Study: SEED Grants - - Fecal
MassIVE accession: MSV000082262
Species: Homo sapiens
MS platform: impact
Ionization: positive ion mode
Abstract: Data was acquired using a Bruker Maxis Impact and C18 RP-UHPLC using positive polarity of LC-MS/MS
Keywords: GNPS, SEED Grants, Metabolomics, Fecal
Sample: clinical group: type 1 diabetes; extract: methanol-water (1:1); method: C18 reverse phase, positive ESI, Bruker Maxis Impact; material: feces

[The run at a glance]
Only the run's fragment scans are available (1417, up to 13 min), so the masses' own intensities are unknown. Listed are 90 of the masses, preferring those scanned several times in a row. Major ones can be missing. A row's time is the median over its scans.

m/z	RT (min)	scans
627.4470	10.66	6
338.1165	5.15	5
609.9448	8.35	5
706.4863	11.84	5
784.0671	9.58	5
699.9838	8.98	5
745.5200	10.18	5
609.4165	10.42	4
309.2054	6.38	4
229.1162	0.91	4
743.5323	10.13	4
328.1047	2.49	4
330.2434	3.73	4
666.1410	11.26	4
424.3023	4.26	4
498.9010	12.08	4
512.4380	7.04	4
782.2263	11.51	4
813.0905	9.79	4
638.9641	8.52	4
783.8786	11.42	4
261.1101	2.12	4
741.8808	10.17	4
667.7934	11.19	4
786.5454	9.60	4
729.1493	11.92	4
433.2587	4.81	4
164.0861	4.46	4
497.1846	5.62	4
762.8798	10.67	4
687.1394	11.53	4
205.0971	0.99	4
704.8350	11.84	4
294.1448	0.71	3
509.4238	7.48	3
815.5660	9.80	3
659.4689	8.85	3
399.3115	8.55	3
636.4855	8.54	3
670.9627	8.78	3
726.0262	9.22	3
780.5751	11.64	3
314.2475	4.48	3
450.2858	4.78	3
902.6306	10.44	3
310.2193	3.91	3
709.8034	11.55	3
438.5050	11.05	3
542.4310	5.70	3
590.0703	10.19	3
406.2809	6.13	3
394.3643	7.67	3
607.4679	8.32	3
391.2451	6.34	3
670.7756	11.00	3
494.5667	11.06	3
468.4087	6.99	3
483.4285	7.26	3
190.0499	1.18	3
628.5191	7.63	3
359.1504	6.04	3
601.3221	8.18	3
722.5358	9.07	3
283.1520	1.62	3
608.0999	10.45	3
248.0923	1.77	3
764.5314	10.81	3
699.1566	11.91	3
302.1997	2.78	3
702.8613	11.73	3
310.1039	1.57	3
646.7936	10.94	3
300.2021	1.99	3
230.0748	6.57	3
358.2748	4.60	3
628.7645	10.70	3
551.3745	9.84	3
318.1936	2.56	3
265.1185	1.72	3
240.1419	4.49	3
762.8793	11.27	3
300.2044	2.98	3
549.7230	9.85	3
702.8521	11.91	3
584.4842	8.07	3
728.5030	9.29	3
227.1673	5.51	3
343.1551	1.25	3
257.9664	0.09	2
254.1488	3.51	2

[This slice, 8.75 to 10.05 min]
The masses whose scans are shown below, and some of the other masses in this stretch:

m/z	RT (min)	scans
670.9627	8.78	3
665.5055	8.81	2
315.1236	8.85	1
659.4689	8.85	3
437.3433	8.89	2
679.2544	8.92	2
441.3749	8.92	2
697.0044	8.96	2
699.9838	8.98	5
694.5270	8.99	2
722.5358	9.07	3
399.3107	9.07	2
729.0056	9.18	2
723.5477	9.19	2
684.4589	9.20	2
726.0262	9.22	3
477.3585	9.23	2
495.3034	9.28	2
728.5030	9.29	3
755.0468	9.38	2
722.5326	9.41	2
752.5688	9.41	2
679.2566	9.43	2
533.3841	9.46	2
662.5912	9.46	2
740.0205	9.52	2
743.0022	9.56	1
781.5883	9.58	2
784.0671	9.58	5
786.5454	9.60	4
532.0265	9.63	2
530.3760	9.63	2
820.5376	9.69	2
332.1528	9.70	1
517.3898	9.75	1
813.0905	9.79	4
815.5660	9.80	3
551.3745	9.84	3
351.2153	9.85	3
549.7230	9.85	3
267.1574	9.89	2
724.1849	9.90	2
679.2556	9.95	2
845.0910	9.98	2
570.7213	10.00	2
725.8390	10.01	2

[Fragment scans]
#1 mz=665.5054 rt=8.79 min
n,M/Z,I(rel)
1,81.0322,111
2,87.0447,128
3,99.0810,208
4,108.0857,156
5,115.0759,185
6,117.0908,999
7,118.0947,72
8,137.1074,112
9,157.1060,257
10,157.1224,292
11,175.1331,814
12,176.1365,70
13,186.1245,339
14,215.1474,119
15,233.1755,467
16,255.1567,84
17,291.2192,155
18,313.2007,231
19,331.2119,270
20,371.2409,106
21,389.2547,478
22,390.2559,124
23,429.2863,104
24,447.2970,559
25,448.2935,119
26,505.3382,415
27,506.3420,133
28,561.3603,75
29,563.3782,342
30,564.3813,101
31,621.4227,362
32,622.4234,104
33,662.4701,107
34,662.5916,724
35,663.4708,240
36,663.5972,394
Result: Fragments with one fitting formula: 137.1074 C8H13N2+, 87.0447 C4H7O2+. No formula scored well. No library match.

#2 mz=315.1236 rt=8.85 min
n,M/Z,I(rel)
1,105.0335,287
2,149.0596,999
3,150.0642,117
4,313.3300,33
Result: Likely Diethylene glycol dibenzoate, O=C(OCCOCCOC(=O)c1ccccc1)c1ccccc1 or a close isomer (C18H18O5, [M+H]+).
Candidates for C18H18O5 [M+H]+, with the chance of each:
  Diethylene glycol dibenzoate, O=C(OCCOCCOC(=O)c1ccccc1)c1ccccc1, p=0.42
  not listed, p=0.58
Annotated peaks:
  m/z 149.0596 C9H9O2+
  m/z 105.0335 C7H5O+

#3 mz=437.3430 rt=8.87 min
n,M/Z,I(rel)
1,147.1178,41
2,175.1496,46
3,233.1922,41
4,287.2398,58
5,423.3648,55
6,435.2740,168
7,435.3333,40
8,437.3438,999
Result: Best ion formula, uncertain: C30H45O2+. This scan alone may not settle the call.

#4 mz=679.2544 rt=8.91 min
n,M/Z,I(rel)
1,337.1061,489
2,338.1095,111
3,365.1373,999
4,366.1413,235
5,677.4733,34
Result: Ranked ion formulas (unconfirmed): C40H39O10+, score 0.15. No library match.

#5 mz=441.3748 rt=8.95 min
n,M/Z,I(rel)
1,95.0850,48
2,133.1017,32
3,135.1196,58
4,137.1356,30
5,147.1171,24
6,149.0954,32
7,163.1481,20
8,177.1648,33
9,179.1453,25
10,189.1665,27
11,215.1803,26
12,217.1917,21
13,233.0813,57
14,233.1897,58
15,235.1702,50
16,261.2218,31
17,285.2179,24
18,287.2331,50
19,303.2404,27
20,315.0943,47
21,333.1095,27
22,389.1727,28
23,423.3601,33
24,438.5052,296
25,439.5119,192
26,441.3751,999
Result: Ion formula C30H49O2+; adduct and structure open. This scan alone may not settle the call.

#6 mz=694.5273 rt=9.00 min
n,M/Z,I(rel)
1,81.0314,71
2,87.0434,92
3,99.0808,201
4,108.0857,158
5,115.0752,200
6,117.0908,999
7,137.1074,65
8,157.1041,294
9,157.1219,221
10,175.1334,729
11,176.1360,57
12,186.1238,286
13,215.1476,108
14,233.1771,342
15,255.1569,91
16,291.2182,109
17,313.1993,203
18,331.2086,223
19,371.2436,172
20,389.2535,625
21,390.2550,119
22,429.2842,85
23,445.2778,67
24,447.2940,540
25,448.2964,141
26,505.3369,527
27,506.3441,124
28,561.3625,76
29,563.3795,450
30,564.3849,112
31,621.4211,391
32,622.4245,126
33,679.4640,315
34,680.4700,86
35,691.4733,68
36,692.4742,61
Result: Fragments with one fitting formula: 137.1074 C8H13N2+, 87.0434 C4H7O2+. No formula scored well. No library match.

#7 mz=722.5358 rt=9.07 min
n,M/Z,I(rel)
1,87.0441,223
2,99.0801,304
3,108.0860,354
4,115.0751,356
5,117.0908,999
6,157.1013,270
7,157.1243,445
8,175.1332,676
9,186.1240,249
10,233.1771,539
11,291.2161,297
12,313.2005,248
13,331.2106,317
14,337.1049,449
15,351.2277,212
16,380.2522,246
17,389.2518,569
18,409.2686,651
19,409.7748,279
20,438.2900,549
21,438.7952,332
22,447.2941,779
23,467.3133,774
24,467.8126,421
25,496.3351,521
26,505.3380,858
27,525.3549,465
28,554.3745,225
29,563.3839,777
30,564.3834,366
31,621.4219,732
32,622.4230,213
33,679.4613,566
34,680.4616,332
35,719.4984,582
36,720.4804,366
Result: Fragments with one fitting formula: 157.1013 C12H13+, 87.0441 C4H7O2+. No formula scored well. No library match.

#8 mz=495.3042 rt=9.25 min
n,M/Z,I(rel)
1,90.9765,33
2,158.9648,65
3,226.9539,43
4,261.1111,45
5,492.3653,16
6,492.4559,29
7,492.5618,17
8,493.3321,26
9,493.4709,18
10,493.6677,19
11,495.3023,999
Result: Ion formula C29H45NaO3P+; adduct and structure open. This ion alone may not settle the call.

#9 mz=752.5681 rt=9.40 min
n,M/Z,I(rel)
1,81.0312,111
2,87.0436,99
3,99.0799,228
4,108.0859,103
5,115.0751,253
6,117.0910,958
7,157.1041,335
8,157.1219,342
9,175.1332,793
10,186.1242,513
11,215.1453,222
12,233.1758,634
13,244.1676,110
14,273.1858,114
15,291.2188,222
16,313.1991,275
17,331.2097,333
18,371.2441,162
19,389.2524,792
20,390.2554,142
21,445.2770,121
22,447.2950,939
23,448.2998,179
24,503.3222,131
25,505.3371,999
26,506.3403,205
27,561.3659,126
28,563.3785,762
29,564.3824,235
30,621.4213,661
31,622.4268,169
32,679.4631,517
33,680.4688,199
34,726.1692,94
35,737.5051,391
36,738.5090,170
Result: Fragments with one fitting formula: 87.0436 C4H7O2+. Ranked ion formulas (unconfirmed): C43H78NO9+, score 0.25. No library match.

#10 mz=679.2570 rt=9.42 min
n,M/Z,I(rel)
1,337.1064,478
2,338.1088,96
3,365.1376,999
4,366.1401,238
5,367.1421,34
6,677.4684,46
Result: Ranked ion formulas (unconfirmed): C31H44NaO15+, score 0.10; C28H43N2O17+, score 0.08. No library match.

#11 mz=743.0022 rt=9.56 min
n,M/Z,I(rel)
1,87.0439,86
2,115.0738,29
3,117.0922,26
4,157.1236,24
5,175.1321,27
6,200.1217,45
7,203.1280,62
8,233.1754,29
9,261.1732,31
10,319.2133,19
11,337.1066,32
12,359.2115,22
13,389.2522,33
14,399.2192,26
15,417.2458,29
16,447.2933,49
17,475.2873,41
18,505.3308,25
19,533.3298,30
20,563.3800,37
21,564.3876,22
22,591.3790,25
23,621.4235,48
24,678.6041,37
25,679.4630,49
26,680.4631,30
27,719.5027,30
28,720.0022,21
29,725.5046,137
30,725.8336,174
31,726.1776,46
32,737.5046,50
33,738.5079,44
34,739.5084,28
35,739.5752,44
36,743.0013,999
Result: Fragments with one fitting formula: 157.1236 C9H17O2+, 117.0922 C6H13O2+, 87.0439 C4H7O2+. No formula scored well. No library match.

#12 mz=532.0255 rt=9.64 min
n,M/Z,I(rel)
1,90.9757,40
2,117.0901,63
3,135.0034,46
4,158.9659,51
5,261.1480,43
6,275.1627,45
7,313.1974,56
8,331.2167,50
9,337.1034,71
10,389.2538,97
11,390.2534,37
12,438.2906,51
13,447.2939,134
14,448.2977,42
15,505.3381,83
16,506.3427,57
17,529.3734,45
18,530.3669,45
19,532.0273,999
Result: Reads as inorganic or metal-containing ion. This scan alone may not settle the call.

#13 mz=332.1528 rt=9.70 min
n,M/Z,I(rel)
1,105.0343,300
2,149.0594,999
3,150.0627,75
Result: Likely Diethylene glycol dibenzoate, O=C(OCCOCCOC(=O)c1ccccc1)c1ccccc1 or a close isomer (C18H18O5, [M+NH4]+). Likely class: Benzene and substituted derivatives.
Candidates for C18H18O5 [M+NH4]+, with the chance of each:
  Diethylene glycol dibenzoate, O=C(OCCOCCOC(=O)c1ccccc1)c1ccccc1, p=0.49
  not listed, p=0.51
Annotated peaks:
  m/z 149.0594 C9H9O2+
  m/z 105.0343 C7H5O+

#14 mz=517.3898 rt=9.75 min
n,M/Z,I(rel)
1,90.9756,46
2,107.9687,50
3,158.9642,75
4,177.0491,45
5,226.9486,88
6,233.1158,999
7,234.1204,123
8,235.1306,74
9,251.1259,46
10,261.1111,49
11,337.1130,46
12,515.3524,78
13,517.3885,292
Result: Ion C30H54NaO5+, likely [M+Na]+ of C30H54O5; structure open.

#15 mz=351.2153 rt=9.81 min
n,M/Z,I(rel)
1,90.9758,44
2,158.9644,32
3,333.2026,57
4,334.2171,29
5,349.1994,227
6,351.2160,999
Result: Precursor loses H2O to 333.2026. Ranked ion formulas (unconfirmed): C20H31O5+, score 0.93. Top candidate: [M+H]+ of C20H30O5. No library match.

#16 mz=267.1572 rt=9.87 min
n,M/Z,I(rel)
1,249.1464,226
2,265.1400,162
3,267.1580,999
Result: Tentatively Brassylic acid, O=C(O)CCCCCCCCCCCC(=O)O or a related isomer (C13H24O4, [M+Na]+).
Candidates for C13H24O4 [M+Na]+, with the chance of each:
  Brassylic acid, O=C(O)CCCCCCCCCCCC(=O)O, p=0.20
  7-Megastigmene-3,5,6,9-tetraol, CC(O)C=CC1(O)C(C)(C)CC(O)CC1(C)O, p=0.03
  not listed, p=0.77
Annotated peaks:
  m/z 267.1580 C13H24NaO4+ precursor
  m/z 249.1464 C13H22NaO3+ (loss of H2O)

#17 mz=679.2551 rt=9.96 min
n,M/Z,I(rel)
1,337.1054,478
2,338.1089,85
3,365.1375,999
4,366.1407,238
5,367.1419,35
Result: Ranked ion formulas (unconfirmed): C33H43O15+, score 0.22; C40H39O10+, score 0.12. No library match.

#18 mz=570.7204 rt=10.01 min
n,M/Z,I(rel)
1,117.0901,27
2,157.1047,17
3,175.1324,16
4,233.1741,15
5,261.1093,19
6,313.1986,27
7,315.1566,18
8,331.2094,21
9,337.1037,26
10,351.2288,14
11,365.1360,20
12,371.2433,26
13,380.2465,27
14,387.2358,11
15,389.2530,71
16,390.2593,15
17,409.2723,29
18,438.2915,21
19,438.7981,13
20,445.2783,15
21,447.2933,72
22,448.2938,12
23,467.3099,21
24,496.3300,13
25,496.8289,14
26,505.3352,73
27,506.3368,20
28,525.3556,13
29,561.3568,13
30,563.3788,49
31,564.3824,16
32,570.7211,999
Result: Reads as inorganic or metal-containing ion. This scan alone may not settle the call.

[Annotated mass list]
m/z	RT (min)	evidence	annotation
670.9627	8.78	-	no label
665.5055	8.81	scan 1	no label
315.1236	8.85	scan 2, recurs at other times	likely Diethylene glycol dibenzoate or an isomer, C18H18O5 [M+H]+, usually a lab contaminant (perhaps background, or a peak's tail)
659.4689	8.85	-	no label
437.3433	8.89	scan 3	tentatively C30H45O2+
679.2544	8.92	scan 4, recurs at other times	no label (perhaps background, or a peak's tail)
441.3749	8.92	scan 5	probably C30H49O2+
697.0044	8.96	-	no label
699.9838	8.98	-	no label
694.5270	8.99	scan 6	no label
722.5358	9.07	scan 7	no label
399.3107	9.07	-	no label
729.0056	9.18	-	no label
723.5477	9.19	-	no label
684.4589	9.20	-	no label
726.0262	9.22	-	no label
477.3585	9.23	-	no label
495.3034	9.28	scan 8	probably C29H45NaO3P+
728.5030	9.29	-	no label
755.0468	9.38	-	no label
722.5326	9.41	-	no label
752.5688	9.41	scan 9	no label
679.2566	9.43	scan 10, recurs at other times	no label (perhaps background, or a peak's tail)
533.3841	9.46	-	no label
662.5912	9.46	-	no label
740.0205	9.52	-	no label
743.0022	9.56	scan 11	no label
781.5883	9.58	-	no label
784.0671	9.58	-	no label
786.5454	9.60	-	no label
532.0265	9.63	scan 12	probably an inorganic or metal-containing ion
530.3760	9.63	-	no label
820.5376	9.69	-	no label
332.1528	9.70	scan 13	likely Diethylene glycol dibenzoate or an isomer, C18H18O5 [M+NH4]+, usually a lab contaminant
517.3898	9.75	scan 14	probably C30H54O5 [M+Na]+
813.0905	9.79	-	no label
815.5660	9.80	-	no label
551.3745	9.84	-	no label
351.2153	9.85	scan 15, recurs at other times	no label (perhaps background, or a peak's tail)
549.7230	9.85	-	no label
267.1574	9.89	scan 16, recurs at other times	tentatively Brassylic acid or an isomer, C13H24O4 [M+Na]+, usually a lab contaminant (perhaps background, or a peak's tail)
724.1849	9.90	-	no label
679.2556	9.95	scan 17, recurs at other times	no label (perhaps background, or a peak's tail)
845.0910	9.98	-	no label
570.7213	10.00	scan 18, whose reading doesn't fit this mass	no label
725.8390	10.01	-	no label